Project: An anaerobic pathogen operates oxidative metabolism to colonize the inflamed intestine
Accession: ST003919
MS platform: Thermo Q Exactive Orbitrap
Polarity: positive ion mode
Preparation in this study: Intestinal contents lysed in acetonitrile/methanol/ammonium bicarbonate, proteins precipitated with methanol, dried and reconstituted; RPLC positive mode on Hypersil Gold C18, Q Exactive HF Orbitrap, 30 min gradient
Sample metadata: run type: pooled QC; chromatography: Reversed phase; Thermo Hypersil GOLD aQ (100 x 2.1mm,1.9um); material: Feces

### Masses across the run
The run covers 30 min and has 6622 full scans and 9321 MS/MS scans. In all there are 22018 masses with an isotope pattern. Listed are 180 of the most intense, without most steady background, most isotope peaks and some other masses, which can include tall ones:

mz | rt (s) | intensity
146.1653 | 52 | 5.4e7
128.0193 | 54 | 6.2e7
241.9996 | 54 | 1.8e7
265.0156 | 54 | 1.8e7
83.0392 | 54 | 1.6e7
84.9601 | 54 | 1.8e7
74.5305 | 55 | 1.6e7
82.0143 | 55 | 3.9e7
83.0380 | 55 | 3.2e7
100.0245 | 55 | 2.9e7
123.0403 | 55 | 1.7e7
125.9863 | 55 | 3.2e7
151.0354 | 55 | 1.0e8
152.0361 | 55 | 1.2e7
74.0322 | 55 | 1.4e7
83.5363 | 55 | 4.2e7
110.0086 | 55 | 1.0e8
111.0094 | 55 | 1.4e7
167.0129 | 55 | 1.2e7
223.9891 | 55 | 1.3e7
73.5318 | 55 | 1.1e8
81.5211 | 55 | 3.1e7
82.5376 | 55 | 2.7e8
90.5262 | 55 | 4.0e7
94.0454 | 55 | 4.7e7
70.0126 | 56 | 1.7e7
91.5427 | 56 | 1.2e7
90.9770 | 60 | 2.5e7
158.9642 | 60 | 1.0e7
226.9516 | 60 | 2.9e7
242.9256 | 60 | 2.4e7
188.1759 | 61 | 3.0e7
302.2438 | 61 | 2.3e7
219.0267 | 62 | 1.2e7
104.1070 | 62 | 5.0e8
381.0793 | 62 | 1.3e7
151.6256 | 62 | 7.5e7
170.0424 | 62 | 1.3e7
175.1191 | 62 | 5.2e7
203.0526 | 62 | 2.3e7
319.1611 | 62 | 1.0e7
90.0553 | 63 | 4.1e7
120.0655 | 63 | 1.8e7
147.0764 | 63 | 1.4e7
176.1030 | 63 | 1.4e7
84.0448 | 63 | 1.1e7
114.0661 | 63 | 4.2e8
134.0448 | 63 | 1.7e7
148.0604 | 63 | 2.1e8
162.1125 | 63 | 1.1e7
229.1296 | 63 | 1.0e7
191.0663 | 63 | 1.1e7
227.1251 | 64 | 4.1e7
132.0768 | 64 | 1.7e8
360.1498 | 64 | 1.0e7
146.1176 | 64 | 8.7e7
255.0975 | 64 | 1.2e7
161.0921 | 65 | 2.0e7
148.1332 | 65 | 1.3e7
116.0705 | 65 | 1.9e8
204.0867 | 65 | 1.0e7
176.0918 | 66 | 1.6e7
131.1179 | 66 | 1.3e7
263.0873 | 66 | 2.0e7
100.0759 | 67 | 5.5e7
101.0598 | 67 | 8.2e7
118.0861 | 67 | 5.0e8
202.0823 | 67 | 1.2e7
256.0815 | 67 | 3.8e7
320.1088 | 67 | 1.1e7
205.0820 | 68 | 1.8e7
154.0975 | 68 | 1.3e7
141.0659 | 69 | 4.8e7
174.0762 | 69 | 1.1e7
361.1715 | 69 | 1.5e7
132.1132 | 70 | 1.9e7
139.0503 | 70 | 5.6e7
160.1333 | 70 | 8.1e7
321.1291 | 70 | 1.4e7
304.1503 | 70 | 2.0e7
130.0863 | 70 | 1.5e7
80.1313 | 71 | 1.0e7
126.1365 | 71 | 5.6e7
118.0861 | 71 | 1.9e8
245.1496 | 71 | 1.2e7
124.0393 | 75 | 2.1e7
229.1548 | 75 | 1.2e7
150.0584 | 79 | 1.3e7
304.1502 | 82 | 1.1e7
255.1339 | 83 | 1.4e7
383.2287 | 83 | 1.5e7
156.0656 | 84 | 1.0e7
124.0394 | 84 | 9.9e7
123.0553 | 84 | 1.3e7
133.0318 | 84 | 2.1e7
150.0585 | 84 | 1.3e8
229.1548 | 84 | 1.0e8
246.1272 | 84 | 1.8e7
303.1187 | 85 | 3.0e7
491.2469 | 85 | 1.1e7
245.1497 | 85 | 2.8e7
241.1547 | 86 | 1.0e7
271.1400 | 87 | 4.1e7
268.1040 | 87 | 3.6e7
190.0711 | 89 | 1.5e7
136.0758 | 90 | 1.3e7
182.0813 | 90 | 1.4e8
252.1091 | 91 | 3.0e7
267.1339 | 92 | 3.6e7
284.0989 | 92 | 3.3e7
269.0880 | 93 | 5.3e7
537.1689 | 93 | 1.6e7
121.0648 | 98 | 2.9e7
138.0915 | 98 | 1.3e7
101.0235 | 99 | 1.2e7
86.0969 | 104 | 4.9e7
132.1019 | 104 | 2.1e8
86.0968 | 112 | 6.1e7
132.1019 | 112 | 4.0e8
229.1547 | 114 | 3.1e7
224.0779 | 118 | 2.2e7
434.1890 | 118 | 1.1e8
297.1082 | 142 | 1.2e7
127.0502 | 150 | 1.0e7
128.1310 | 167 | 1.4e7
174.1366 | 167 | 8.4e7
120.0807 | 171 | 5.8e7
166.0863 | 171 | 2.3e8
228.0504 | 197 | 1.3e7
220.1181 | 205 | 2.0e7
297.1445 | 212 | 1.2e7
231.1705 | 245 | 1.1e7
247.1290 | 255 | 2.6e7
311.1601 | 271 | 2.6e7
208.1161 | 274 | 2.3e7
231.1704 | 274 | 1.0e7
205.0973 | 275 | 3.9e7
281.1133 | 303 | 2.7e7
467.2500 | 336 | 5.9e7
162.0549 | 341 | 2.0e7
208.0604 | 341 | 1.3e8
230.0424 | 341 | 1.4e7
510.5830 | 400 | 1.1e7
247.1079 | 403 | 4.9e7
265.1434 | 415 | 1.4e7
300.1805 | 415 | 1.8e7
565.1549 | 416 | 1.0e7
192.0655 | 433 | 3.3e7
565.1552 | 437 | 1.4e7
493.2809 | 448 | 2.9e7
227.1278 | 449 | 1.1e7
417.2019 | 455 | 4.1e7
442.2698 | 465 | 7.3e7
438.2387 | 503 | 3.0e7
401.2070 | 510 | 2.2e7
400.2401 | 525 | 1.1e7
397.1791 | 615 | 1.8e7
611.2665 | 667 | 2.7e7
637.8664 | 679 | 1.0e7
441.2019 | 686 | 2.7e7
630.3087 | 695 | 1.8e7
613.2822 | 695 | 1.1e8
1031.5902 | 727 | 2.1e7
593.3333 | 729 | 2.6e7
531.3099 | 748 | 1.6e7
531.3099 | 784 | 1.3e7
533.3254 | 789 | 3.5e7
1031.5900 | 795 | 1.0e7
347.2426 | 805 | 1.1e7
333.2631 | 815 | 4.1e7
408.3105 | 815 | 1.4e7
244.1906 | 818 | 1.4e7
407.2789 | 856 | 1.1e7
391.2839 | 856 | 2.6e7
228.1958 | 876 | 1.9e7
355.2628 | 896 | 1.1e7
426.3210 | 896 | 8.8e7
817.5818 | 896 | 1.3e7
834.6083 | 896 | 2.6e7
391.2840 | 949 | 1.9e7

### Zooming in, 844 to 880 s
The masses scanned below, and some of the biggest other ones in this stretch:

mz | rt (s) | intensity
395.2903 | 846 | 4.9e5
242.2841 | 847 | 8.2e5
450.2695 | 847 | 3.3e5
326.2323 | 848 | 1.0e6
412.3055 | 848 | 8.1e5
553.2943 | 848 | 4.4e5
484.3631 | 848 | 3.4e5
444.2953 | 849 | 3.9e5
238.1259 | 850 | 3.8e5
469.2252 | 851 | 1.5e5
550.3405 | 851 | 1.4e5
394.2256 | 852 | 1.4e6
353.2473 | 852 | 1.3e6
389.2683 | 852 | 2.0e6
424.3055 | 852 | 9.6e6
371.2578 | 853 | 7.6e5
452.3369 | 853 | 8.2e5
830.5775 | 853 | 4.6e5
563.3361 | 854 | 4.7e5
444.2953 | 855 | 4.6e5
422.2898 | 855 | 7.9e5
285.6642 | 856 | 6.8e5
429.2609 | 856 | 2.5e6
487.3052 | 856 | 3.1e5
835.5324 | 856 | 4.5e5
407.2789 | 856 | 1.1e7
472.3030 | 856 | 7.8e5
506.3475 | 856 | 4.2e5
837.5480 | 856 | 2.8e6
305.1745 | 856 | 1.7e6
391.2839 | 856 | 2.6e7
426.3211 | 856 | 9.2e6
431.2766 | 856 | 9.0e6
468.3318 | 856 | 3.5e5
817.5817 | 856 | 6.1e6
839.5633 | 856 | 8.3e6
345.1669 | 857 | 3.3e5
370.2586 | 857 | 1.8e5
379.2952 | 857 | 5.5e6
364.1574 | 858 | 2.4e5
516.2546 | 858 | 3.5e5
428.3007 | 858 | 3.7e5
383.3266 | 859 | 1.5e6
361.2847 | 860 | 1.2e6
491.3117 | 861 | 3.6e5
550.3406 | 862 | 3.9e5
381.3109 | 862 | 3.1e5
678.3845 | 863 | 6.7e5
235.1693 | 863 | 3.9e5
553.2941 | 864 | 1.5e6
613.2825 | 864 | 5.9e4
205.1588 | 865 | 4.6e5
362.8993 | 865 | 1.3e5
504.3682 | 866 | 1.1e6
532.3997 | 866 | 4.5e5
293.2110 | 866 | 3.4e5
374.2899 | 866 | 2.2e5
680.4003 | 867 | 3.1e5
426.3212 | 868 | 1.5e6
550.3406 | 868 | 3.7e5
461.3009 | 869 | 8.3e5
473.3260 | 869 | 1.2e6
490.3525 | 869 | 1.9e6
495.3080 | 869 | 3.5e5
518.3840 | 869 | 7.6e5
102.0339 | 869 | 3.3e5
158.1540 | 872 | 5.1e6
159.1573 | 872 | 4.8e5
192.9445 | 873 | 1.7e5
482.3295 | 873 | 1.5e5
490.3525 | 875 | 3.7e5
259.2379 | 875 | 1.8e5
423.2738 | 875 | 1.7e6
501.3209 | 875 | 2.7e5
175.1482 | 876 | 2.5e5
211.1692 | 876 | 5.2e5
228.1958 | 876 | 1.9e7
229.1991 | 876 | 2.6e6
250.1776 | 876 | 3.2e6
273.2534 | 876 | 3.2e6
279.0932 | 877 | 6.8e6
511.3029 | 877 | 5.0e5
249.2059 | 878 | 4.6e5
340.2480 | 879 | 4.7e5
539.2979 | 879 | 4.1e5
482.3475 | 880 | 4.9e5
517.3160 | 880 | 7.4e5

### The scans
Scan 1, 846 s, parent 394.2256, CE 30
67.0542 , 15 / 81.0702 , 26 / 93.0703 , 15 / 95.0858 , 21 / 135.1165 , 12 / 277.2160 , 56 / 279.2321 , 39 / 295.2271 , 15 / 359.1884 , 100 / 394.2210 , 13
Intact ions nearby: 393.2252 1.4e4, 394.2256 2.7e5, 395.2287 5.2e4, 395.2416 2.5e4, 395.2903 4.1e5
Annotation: Ion C18H36NO6S+, likely [M+NH4]+ of C18H32O6S; structure open. Confidence 0.88.
Peak assignments:
- m/z 67.0542 C5H7+
- m/z 81.0702 C6H9+
- m/z 93.0703 C7H9+
- m/z 95.0858 C7H11+
- m/z 135.1165 C10H15+
- m/z 295.2271 C18H31O3+
- m/z 359.1884 C18H31O5S+ (H2O + NH3 lost)

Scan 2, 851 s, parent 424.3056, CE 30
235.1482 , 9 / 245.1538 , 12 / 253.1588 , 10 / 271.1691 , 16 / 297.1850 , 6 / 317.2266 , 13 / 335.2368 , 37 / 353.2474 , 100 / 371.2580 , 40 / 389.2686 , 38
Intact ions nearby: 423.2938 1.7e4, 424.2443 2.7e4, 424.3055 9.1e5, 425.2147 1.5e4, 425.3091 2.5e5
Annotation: [M+NH4]+ of C24H38O5; best candidate, uncertain: 7-Ketodeoxycholic acid, CC(CCC(=O)O)C1CCC2C3C(=O)CC4CC(O)CCC4(C)C3CC(O)C12C. Confidence 0.66. Class: Steroids and steroid derivatives.
Peak assignments:
- m/z 335.2368 C24H31O+
- m/z 353.2474 C24H33O2+
- m/z 371.2580 C24H35O3+ (2 H2O + NH3 lost)
- m/z 389.2686 C24H37O4+ (H2O + NH3 lost)
Candidates for C24H38O5 [M+NH4]+, with the chance of each:
- 7-Ketodeoxycholic acid, CC(CCC(=O)O)C1CCC2C3C(=O)CC4CC(O)CCC4(C)C3CC(O)C12C 66%
- none of these 34%

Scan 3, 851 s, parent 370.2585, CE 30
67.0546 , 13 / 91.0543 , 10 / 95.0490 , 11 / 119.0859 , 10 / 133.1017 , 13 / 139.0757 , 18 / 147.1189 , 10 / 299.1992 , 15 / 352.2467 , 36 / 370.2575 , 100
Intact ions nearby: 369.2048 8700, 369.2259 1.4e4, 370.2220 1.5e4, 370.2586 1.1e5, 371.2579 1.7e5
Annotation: Ion formula C20H36NO5+; adduct and structure open. Confidence 1.00.
Peak assignments:
- m/z 67.0546 C5H7+
- m/z 91.0543 C7H7+
- m/z 95.0490 C6H7O+
- m/z 119.0859 C9H11+
- m/z 133.1017 C10H13+
- m/z 139.0757 C8H11O2+
- m/z 370.2575 C20H36NO5+ (precursor)

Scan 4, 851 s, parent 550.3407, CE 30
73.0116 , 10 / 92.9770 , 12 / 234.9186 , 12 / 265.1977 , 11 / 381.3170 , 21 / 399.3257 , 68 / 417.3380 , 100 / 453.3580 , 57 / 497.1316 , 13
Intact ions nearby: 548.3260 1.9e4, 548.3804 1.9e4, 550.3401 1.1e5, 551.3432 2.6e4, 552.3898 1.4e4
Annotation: Ion formula C27H52NO8S+; adduct and structure open.

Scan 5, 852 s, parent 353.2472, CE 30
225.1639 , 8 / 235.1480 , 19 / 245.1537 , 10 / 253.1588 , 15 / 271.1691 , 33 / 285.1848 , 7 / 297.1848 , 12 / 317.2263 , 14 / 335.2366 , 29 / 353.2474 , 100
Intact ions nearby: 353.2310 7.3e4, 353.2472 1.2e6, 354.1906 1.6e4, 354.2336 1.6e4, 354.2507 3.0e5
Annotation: Appears at about the same time as scan 2, which has this ion among its fragments, so it may be a piece broken off in the ion source. Going by this scan only: Ion formula C24H33O2+; adduct and structure open. Confidence 0.99. Class: Steroids and steroid derivatives.
Peak assignments:
- m/z 225.1639 C17H21+
- m/z 235.1480 C18H19+
- m/z 245.1537 C16H21O2+
- m/z 253.1588 C18H21O+
- m/z 271.1691 C18H23O2+ (C6H10 lost)
- m/z 285.1848 C19H25O2+ (C5H8 lost)
- m/z 297.1848 C20H25O2+ (C4H8 lost)
- m/z 317.2263 C24H29+ (2 H2O lost)
- m/z 335.2366 C24H31O+ (H2O lost)
- m/z 353.2474 C24H33O2+ (precursor)

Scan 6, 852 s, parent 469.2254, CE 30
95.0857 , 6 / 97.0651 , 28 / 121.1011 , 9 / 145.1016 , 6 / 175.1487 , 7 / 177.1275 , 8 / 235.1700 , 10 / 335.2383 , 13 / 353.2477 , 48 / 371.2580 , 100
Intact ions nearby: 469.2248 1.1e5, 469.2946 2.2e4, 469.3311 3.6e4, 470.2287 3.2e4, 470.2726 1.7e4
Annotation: Tentative composition C24H37O7S+. Confidence 0.63. Class: Steroids and steroid derivatives.
Peak assignments:
- m/z 95.0857 C7H11+
- m/z 97.0651 C6H9O+
- m/z 121.1011 C9H13+
- m/z 145.1016 C11H13+
- m/z 175.1487 C13H19+
- m/z 177.1275 C12H17O+
- m/z 235.1700 C15H23O2+
- m/z 371.2580 C24H35O3+ (H2O4S lost)

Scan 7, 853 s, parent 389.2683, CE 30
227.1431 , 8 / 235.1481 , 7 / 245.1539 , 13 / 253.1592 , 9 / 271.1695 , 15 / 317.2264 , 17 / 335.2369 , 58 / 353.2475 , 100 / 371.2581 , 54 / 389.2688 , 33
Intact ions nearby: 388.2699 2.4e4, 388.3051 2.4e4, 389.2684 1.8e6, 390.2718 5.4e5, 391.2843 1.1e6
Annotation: Elutes with scan 2, and together they fit one molecule, C24H38O5, as [M+NH4]+ there and [M+H-H2O]+ here. That would make the ion C24H37O4+.
Peak assignments:
- m/z 227.1431 C16H19O+
- m/z 245.1539 C16H21O2+
- m/z 271.1695 C18H23O2+
- m/z 317.2264 C24H29+
- m/z 335.2369 C24H31O+ (3 H2O lost)
- m/z 353.2475 C24H33O2+ (2 H2O lost)
- m/z 371.2581 C24H35O3+ (H2O lost)
- m/z 389.2688 C24H37O4+ (precursor)

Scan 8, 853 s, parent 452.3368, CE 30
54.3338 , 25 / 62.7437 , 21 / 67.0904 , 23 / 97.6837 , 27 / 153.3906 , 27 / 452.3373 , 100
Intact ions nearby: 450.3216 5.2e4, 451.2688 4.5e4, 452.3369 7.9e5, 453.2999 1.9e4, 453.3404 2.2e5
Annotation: Ion formula C26H46NO5+; adduct and structure open. This scan alone may not settle the call.

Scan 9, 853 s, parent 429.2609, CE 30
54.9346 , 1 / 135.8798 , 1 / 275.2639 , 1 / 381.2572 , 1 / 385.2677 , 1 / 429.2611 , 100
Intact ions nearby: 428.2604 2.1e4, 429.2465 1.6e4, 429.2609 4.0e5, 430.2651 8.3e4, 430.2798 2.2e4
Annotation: Ion formula C24H38NaO5+; adduct and structure open. This ion alone may not settle the call.

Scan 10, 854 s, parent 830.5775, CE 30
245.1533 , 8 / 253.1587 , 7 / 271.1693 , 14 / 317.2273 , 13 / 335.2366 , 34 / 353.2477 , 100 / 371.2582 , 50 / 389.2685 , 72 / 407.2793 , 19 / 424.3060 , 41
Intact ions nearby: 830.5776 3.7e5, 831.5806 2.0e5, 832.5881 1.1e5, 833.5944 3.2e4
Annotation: Comes out with scan 2, and the two masses fit one molecule, C24H38O5, as [M+NH4]+ there and [2M+NH4]+ here. Going by this scan only: [2M+NH4]+ of C24H38O5; best candidate, uncertain: 3-alpha-7-beta-12-keto, CC(CCC(=O)O)C1CCC2C3C(O)CC4CC(O)CCC4(C)C3CC(=O)C12C. Confidence 0.53. Class: Steroids and steroid derivatives. This ion alone may not settle the call.
Peak assignments:
- m/z 245.1533 C16H21O2+
- m/z 253.1587 C18H21O+
- m/z 271.1693 C18H23O2+
- m/z 317.2273 C24H29+
- m/z 335.2366 C24H31O+
- m/z 353.2477 C24H33O2+
- m/z 371.2582 C24H35O3+
- m/z 389.2685 C24H37O4+
- m/z 407.2793 C24H39O5+
- m/z 424.3060 C24H42NO5+

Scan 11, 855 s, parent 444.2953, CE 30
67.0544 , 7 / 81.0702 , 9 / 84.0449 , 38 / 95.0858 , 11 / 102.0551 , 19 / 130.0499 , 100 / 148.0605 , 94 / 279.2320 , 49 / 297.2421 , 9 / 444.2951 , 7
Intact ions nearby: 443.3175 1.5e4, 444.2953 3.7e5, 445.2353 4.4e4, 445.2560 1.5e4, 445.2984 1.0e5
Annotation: [M+H]+ of C23H41NO7; a weak lead is 2-(17-carboxyheptadecanoylamino)pentanedioic acid, O=C(O)CCCCCCCCCCCCCCCCC(=O)NC(CCC(=O)O)C(=O)O or something close to it. Confidence 0.52. Class: Carboxylic acids and derivatives.
Peak assignments:
- m/z 67.0544 C5H7+
- m/z 81.0702 C6H9+
- m/z 84.0449 C4H6NO+
- m/z 95.0858 C7H11+
- m/z 102.0551 C4H8NO2+
- m/z 130.0499 C5H8NO3+
- m/z 148.0605 C5H10NO4+
- m/z 279.2320 C18H31O2+
- m/z 297.2421 C18H33O3+
- m/z 444.2951 C23H42NO7+ (precursor)
Candidates for C23H41NO7 [M+H]+, with the chance of each:
- 2-(17-carboxyheptadecanoylamino)pentanedioic acid, O=C(O)CCCCCCCCCCCCCCCCC(=O)NC(CCC(=O)O)C(=O)O 17%
- O=C(O)CCC(NC(=O)CCCCCCCC1OC1CCCCCCCCO)C(=O)O (in silico) 5%
- CCCCCCC(O)CC1OC1CCCCCCCC(=O)NC(CCC(=O)O)C(=O)O (in silico) 4%
- none of these 74%

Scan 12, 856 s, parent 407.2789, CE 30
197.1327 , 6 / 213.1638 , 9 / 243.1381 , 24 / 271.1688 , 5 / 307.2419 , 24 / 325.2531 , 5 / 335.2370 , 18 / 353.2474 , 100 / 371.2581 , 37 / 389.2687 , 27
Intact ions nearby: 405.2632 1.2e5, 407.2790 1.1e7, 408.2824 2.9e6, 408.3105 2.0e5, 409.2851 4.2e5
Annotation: Comes out with scan 9, and together they fit one molecule, C24H38O5, as [M+Na]+ there and [M+H]+ here. C24H38O5, seen as [M+H]+. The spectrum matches 3-alpha-7-beta-12-keto, CC(CCC(=O)O)C1CCC2C3C(O)CC4CC(O)CCC4(C)C3CC(=O)C12C (MSI level 2). Belongs to Lipids and lipid-like molecules > Steroids and steroid derivatives.
Peak assignments:
- m/z 197.1327 C15H17+
- m/z 213.1638 C16H21+
- m/z 307.2419 C23H31+
- m/z 325.2531 C23H33O+
- m/z 335.2370 C24H31O+
- m/z 353.2474 C24H33O2+ (3 H2O lost)
- m/z 371.2581 C24H35O3+ (2 H2O lost)
- m/z 389.2687 C24H37O4+ (H2O lost)

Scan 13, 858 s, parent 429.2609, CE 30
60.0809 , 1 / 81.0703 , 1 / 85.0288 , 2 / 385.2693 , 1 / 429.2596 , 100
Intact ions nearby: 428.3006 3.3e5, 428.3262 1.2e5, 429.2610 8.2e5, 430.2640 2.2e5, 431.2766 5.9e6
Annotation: Comes out with scan 12, and together they fit one molecule, C24H38O5, as [M+H]+ there and [M+Na]+ here. [M+Na]+ of C24H38O5; a weak lead is 3-alpha-7-beta-12-keto, CC(CCC(=O)O)C1CCC2C3C(O)CC4CC(O)CCC4(C)C3CC(=O)C12C or something close to it. This ion alone may not settle the call. Confidence 0.70.
Peak assignments:
- m/z 81.0703 C6H9+
- m/z 85.0288 C4H5O2+
- m/z 429.2596 C24H38NaO5+ (precursor)

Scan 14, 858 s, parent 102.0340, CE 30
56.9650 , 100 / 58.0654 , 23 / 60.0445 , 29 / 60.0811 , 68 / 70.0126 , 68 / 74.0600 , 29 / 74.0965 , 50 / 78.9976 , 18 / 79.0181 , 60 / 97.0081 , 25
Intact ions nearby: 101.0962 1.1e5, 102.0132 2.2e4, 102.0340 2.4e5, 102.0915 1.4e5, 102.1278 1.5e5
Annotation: No confident formula. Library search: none. The spectrum may be mixed.

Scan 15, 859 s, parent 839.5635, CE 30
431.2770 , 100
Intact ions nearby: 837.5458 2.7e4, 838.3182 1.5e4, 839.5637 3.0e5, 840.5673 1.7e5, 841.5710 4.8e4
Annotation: Ion formula C48H80NaO10+; adduct and structure open. This scan alone may not settle the call. Confidence 0.98.
Peak assignments:
- m/z 431.2770 C24H40NaO5+

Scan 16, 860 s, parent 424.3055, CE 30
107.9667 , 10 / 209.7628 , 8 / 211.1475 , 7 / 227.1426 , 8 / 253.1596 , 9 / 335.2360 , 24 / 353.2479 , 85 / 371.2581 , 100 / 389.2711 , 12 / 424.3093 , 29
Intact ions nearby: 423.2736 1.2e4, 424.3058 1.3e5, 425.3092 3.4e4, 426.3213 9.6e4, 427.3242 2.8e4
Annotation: Likely 3-Dehydrocholic acid, CC(CCC(=O)O)C1CCC2C3C(O)CC4CC(=O)CCC4(C)C3CC(O)C12C or a close isomer (C24H38O5, [M+NH4]+). Confidence 0.81. Class: Steroids and steroid derivatives.
Peak assignments:
- m/z 211.1475 C16H19+
- m/z 227.1426 C16H19O+
- m/z 353.2479 C24H33O2+
- m/z 371.2581 C24H35O3+ (2 H2O + NH3 lost)
- m/z 424.3093 C24H42NO5+ (precursor)
Candidates for C24H38O5 [M+NH4]+, with the chance of each:
- 3-Dehydrocholic acid, CC(CCC(=O)O)C1CCC2C3C(O)CC4CC(=O)CCC4(C)C3CC(O)C12C 48%
- none of these 52%

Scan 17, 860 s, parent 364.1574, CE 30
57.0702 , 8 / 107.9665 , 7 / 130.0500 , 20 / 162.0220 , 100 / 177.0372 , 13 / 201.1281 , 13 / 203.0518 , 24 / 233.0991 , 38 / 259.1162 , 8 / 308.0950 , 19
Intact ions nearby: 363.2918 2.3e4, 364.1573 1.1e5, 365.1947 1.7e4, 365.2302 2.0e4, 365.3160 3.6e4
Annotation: Neutral losses: C4H8 to 308.0950. Ranked ion formulas (unconfirmed): C19H26NO4S+ 0.59. The first would be C19H25NO4S as [M+H]+. Assuming C19H26NO4S+: fragments: 308.0950 C15H18NO4S+, 259.1162 C16H19OS+, 233.0991 C14H17OS+, 203.0518 C12H11OS+, 201.1281 C14H17O+, 177.0372 C10H9OS+, 162.0220 C5H8NO3S+, 130.0500 C5H8NO3+, 57.0702 C4H9+. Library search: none.

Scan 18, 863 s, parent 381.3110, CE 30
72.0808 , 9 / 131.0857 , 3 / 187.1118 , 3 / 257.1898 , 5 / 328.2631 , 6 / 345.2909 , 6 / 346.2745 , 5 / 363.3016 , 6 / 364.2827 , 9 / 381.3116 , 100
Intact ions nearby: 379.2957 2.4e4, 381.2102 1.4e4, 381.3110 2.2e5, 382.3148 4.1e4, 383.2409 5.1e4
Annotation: Ion formula C22H41N2O3+; adduct and structure open. This scan alone may not settle the call. Confidence 0.96.
Peak assignments:
- m/z 72.0808 C4H10N+
- m/z 131.0857 C10H11+
- m/z 187.1118 C13H15O+
- m/z 328.2631 C22H34NO+ (2 H2O + NH3 lost)
- m/z 345.2909 C22H37N2O+ (2 H2O lost)
- m/z 346.2745 C22H36NO2+ (H2O + NH3 lost)
- m/z 363.3016 C22H39N2O2+ (H2O lost)
- m/z 381.3116 C22H41N2O3+ (precursor)

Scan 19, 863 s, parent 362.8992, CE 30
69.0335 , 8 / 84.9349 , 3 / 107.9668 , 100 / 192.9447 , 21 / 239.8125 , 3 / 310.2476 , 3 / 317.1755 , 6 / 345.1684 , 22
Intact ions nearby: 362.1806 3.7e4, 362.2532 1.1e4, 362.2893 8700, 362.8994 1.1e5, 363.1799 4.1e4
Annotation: Reads as salt cluster ion (N4O12Na5+). Confidence 0.96.

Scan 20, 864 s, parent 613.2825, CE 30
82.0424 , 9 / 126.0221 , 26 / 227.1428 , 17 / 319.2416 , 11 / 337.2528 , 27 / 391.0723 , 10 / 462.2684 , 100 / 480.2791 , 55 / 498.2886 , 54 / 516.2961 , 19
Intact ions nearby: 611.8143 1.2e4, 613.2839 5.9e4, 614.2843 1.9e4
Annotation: Ion formula C26H49N2O10S2+; adduct and structure open.

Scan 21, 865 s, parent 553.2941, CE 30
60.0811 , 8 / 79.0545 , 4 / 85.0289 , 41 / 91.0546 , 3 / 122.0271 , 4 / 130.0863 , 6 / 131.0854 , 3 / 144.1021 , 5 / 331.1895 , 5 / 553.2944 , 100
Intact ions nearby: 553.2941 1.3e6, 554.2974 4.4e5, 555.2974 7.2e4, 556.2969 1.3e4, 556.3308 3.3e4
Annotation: Ranked ion formulas (unconfirmed): C28H45N2O7S+ 0.71. Assuming C28H45N2O7S+: peaks explained: 144.1021 C7H14NO2+, 131.0854 C10H11+, 130.0863 C6H12NO2+, 122.0271 C3H8NO2S+, 91.0546 C7H7+, 85.0289 C4H5O2+, 79.0545 C6H7+, 60.0811 C3H10N+. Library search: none.

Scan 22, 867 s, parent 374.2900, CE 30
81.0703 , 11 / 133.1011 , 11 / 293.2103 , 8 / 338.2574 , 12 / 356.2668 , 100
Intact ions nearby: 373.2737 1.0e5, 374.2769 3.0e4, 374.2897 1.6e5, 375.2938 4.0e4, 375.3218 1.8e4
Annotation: Small ions: 133.1011 C10H13+, 81.0703 C6H9+. No confident formula. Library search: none.

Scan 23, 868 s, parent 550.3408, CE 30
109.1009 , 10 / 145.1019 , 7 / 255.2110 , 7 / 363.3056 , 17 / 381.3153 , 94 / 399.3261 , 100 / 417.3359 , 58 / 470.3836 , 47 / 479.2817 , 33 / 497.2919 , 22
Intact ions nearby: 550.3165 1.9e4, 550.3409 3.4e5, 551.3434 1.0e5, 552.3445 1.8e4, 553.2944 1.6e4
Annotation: Ion formula C27H52NO8S+; adduct and structure open.

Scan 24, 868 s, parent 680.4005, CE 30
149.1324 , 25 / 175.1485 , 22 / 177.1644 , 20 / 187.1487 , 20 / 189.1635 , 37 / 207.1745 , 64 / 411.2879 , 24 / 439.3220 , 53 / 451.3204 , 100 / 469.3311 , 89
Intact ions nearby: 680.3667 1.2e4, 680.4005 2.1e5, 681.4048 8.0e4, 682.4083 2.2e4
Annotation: [M+NH4]+ of C36H54O11; a weak lead is CC1(C(=O)O)CC(=O)C2(C)CCC3(C)C(=CCC4C5(C)CCC(OC6OC(C(=O)O)C(O)C(O)C6O)C(C)(CO)C5CCC43C)C2C1 or something close to it. Confidence 0.50.
Peak assignments:
- m/z 149.1324 C11H17+
- m/z 175.1485 C13H19+
- m/z 177.1644 C13H21+
- m/z 187.1487 C14H19+
- m/z 189.1635 C14H21+
- m/z 207.1745 C14H23O+
- m/z 439.3220 C29H43O3+
- m/z 451.3204 C30H43O3+
- m/z 469.3311 C30H45O4+

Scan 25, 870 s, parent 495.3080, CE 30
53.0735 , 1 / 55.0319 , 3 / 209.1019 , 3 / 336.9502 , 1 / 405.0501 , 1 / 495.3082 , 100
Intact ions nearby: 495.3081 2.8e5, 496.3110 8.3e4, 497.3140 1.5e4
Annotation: Ion formula C29H44NaO5+; adduct and structure open. This ion alone may not settle the call.

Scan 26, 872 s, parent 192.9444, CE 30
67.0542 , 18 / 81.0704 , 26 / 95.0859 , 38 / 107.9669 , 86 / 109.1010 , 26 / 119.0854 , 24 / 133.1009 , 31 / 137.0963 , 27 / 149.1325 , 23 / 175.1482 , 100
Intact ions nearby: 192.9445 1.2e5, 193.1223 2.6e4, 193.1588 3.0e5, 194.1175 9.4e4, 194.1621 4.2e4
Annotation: No confident formula. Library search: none. The spectrum may be mixed.

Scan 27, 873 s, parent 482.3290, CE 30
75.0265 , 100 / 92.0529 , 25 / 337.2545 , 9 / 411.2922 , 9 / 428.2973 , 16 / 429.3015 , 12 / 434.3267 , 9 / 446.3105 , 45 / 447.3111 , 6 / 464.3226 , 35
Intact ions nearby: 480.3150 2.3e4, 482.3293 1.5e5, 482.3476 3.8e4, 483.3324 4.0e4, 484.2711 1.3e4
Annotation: [M+H]+ of C27H47NO4S; best candidate, uncertain: CSCCNC(=O)CCC(C)C1CCC2C3C(O)C(O)C4CC(O)CCC4(C)C3CCC12C. Confidence 0.54. Class: Steroids and steroid derivatives.
Peak assignments:
- m/z 75.0265 C3H7S+
- m/z 92.0529 C3H10NS+
- m/z 411.2922 C24H43O3S+ (C3H5NO lost)
- m/z 428.2973 C27H42NOS+ (3 H2O lost)
- m/z 434.3267 C26H44NO4+ (CH4S lost)
- m/z 446.3105 C27H44NO2S+ (2 H2O lost)
Candidates for C27H47NO4S [M+H]+, with the chance of each:
- CSCCNC(=O)CCC(C)C1CCC2C3C(O)C(O)C4CC(O)CCC4(C)C3CCC12C 54%
- CSCCNC(=O)CCC(C)C1CCC2C3C(O)CC4CC(O)CCC4(C)C3CC(O)C12C 17%
- none of these 29%

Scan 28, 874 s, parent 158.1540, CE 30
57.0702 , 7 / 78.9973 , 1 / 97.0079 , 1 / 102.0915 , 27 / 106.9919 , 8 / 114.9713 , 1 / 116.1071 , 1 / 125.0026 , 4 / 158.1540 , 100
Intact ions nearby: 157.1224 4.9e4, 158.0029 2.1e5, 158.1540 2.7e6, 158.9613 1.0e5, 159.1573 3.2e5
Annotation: Ion C9H20NO+, likely [M+H]+ of C9H19NO; structure open. Confidence 0.81.
Peak assignments:
- m/z 57.0702 C4H9+
- m/z 102.0915 C5H12NO+ (C4H8 lost)
- m/z 158.1540 C9H20NO+ (precursor)

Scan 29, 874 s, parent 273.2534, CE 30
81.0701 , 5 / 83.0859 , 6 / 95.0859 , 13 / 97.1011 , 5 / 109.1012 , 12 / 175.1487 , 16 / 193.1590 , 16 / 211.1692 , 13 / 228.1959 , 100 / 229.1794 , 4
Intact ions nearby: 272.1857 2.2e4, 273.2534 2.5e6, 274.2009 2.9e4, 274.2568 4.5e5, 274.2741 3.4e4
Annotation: Tentative composition C15H33N2O2+. This scan alone may not settle the call. Confidence 0.72.
Peak assignments:
- m/z 81.0701 C6H9+
- m/z 83.0859 C6H11+
- m/z 95.0859 C7H11+
- m/z 97.1011 C7H13+
- m/z 109.1012 C8H13+
- m/z 228.1959 C13H26NO2+ (C2H7N lost)

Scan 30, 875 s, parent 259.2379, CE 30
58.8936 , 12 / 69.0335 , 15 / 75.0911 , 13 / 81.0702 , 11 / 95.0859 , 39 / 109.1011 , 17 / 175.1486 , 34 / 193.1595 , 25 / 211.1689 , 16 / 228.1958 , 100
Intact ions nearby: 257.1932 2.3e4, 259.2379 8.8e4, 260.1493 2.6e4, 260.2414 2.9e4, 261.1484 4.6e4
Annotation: Neutral losses: CH5N to 228.1958. Ranked ion formulas (unconfirmed): C14H31N2O2+ 0.62. Assuming C14H31N2O2+: fragments: 228.1958 C13H26NO2+, 109.1011 C8H13+, 95.0859 C7H11+, 81.0702 C6H9+, 75.0911 C3H11N2+, 69.0335 C4H5O+. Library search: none.

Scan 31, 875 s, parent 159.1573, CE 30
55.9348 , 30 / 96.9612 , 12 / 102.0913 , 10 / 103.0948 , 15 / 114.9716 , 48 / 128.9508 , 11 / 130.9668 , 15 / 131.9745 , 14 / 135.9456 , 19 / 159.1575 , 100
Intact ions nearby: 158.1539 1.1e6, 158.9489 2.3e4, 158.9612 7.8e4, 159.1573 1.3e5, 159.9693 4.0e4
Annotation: Ion formula C9H20NO+; adduct and structure open. What was isolated is the M+1 isotope of that ion.

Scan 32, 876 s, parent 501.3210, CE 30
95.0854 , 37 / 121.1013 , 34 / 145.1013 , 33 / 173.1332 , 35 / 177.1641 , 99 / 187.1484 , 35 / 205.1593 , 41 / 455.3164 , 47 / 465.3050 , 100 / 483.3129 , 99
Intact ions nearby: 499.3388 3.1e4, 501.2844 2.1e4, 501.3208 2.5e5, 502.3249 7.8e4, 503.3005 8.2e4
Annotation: Ion formula C30H45O6+; adduct and structure open. Confidence 1.00.
Peak assignments:
- m/z 95.0854 C7H11+
- m/z 121.1013 C9H13+
- m/z 145.1013 C11H13+
- m/z 173.1332 C13H17+
- m/z 177.1641 C13H21+
- m/z 187.1484 C14H19+
- m/z 205.1593 C14H21O+
- m/z 455.3164 C29H43O4+ (CH2O2 lost)

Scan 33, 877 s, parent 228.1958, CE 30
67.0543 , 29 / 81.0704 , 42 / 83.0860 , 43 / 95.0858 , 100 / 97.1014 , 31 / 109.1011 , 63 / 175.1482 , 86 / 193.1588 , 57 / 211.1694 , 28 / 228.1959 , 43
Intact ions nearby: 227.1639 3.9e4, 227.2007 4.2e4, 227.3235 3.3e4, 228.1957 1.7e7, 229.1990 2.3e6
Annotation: Ion formula C13H26NO2+; adduct and structure open. Confidence 1.00. Class: Fatty Acyls.
Peak assignments:
- m/z 67.0543 C5H7+
- m/z 81.0704 C6H9+
- m/z 83.0860 C6H11+
- m/z 95.0858 C7H11+
- m/z 97.1014 C7H13+
- m/z 109.1011 C8H13+
- m/z 175.1482 C13H19+ (2 H2O + NH3 lost)
- m/z 193.1588 C13H21O+ (H2O + NH3 lost)
- m/z 211.1694 C13H23O2+ (NH3 lost)
- m/z 228.1959 C13H26NO2+ (precursor)

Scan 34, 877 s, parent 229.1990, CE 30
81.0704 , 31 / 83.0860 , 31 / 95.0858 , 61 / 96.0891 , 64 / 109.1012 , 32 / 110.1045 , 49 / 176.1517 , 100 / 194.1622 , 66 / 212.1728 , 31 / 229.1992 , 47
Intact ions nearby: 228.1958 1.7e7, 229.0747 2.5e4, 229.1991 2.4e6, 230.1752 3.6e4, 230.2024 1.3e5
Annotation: Ion formula C13H26NO2+; adduct and structure open. What was isolated is the M+1 isotope of that ion.

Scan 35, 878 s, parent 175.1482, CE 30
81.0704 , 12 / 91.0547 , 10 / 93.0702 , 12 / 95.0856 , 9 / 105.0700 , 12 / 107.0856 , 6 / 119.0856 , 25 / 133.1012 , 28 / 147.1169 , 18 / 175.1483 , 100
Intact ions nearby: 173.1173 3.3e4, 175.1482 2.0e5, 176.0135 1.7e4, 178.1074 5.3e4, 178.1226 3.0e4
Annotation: Appears at about the same time as scan 33, which has this ion among its fragments, so it may be a piece formed before the scan. Going by this scan only: Ion formula C13H19+; adduct and structure open. Confidence 1.00.
Peak assignments:
- m/z 81.0704 C6H9+ (C7H10 lost)
- m/z 91.0547 C7H7+ (C6H12 lost)
- m/z 93.0702 C7H9+ (C6H10 lost)
- m/z 95.0856 C7H11+ (C6H8 lost)
- m/z 105.0700 C8H9+ (C5H10 lost)
- m/z 107.0856 C8H11+ (C5H8 lost)
- m/z 119.0856 C9H11+ (C4H8 lost)
- m/z 133.1012 C10H13+ (C3H6 lost)
- m/z 147.1169 C11H15+ (C2H4 lost)
- m/z 175.1483 C13H19+ (precursor)

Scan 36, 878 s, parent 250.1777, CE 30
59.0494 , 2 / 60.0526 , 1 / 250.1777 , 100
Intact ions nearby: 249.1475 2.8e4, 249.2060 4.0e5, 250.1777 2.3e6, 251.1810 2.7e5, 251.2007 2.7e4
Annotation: [M+Na]+ of C13H25NO2; a weak lead is 13-aminotridec-8-enoic acid, NCCCCC=CCCCCCCC(=O)O or something close to it. Confidence 0.64. Class: Fatty Acyls. This ion alone may not settle the call.
Peak assignments:
- m/z 59.0494 C3H7O+
- m/z 250.1777 C13H25NNaO2+ (precursor)

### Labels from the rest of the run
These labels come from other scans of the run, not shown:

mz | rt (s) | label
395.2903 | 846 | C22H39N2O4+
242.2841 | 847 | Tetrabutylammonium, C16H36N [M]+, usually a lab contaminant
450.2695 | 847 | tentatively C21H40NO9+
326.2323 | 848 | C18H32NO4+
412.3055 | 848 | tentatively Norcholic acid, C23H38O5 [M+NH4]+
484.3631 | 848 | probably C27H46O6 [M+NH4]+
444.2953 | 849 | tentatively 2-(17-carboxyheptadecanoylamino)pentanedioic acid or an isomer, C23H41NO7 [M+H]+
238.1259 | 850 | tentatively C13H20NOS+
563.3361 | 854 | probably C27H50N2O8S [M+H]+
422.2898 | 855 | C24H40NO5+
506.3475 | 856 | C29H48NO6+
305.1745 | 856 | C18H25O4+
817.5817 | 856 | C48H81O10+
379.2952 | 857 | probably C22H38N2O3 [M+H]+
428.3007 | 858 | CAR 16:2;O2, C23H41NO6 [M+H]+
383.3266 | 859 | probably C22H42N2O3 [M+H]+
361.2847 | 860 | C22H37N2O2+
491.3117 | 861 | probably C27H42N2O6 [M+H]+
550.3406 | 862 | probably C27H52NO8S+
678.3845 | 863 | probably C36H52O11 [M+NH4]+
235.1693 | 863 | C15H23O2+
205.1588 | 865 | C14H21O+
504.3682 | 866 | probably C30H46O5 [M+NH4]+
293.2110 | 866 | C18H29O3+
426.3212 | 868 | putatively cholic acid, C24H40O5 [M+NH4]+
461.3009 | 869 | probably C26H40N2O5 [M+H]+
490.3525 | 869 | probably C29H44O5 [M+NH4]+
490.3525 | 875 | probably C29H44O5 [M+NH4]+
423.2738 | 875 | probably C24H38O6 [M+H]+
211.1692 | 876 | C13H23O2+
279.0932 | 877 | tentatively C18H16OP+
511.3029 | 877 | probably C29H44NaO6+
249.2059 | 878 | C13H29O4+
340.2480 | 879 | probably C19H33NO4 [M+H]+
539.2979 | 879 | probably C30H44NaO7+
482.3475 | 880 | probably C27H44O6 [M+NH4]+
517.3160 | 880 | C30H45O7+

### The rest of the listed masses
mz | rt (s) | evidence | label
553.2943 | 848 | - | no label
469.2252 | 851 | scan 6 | tentatively C24H37O7S+
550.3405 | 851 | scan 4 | probably C27H52NO8S+
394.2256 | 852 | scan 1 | probably C18H32O6S [M+NH4]+
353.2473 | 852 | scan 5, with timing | C24H33O2+, probably an in-source fragment of the molecule that gives 424.3055 (likely 3-Dehydrocholic acid or an isomer)
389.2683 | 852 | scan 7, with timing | probably [M+H-H2O]+ of the molecule that gives 424.3055 (likely 3-Dehydrocholic acid or an isomer)
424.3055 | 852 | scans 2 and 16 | likely 3-Dehydrocholic acid or an isomer, C24H38O5 [M+NH4]+
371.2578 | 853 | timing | probably [M+H-2H2O]+ of the molecule that gives 424.3055 (likely 3-Dehydrocholic acid or an isomer)
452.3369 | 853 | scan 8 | probably C26H46NO5+
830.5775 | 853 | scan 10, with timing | tentatively 3-alpha-7-beta-12-keto, C24H38O5 [2M+NH4]+, though it may just be [2M+NH4]+ of the molecule that gives 424.3055 (likely 3-Dehydrocholic acid or an isomer)
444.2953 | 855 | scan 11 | tentatively 2-(17-carboxyheptadecanoylamino)pentanedioic acid or an isomer, C23H41NO7 [M+H]+
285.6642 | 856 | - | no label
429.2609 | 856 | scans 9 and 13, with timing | probably [M+Na]+ of the molecule that gives 407.2789 (putatively 3-alpha-7-beta-12-keto)
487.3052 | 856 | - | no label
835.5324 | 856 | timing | probably [2M+Na]+ of the molecule that gives 407.2789 (putatively 3-alpha-7-beta-12-keto)
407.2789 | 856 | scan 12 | putatively 3-alpha-7-beta-12-keto, C24H38O5 [M+H]+
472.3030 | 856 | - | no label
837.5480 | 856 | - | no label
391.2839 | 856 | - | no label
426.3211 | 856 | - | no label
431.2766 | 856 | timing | probably an in-source fragment of the molecule that gives 839.5633 (C48H80NaO10+)
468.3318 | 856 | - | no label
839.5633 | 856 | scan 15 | probably C48H80NaO10+
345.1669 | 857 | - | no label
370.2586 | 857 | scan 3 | C20H36NO5+
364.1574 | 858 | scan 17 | no label
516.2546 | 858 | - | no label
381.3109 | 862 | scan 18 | probably C22H41N2O3+
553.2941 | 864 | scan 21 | no label
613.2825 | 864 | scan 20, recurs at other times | probably C26H49N2O10S2+ (perhaps background, or a peak's tail)
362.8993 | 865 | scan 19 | probably a salt cluster ion
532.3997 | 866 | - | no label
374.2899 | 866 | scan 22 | no label
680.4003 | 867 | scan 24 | tentatively CC1(C(=O)O)CC(=O)C2(C)CCC3(C)C(=CCC4C5(C)CCC(OC6OC(C(=O)O)C(O)C(O)C6O)C(C)(CO)C5CCC43C)C2C1 or an isomer, C36H54O11 [M+NH4]+
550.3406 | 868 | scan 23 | probably C27H52NO8S+
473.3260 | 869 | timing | probably [M+H]+ of the molecule that gives 490.3525 (C29H44O5)
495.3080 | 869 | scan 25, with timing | probably [M+Na]+ of the molecule that gives 490.3525 (C29H44O5)
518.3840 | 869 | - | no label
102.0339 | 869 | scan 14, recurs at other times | no label (perhaps background, or a peak's tail)
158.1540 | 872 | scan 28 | probably C9H19NO [M+H]+
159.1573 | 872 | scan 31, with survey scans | probably an isotope peak of 158.1540
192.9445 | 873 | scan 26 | no label
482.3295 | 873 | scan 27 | tentatively CSCCNC(=O)CCC(C)C1CCC2C3C(O)C(O)C4CC(O)CCC4(C)C3CCC12C, C27H47NO4S [M+H]+
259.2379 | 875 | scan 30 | no label
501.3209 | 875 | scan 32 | C30H45O6+
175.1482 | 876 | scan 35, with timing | probably [M+H-2H2O]+ of the molecule that gives 211.1692 (C13H22O2)
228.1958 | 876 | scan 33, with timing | probably [M+H]+ of the molecule that gives 250.1776 (tentatively 13-aminotridec-8-enoic acid or an isomer)
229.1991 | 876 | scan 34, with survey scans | probably an isotope peak of 228.1958
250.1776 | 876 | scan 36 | tentatively 13-aminotridec-8-enoic acid or an isomer, C13H25NO2 [M+Na]+
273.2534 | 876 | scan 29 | tentatively C15H33N2O2+

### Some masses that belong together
- At 852 s, 4 masses probably come from one molecule, likely 3-Dehydrocholic acid or an isomer (C24H38O5): 424.3055 [M+NH4]+, 389.2683 [M+H-H2O]+, 371.2578 [M+H-2H2O]+ and 353.2473 fragment.
- At 856 s, 3 masses probably come from one molecule, putatively 3-alpha-7-beta-12-keto (C24H38O5): 407.2789 [M+H]+, 429.2609 [M+Na]+ and 835.5324 [2M+Na]+.
- At 869 s, 3 masses probably come from one molecule, C29H44O5: 490.3525 [M+NH4]+, 473.3260 [M+H]+ and 495.3080 [M+Na]+.
- At 876 s, 2 masses probably come from one molecule, tentatively 13-aminotridec-8-enoic acid or an isomer (C13H25NO2): 250.1776 [M+Na]+ and 228.1958 [M+H]+.
- At 876 s, 2 masses probably come from one molecule, C13H22O2: 211.1692 [M+H]+ and 175.1482 [M+H-2H2O]+.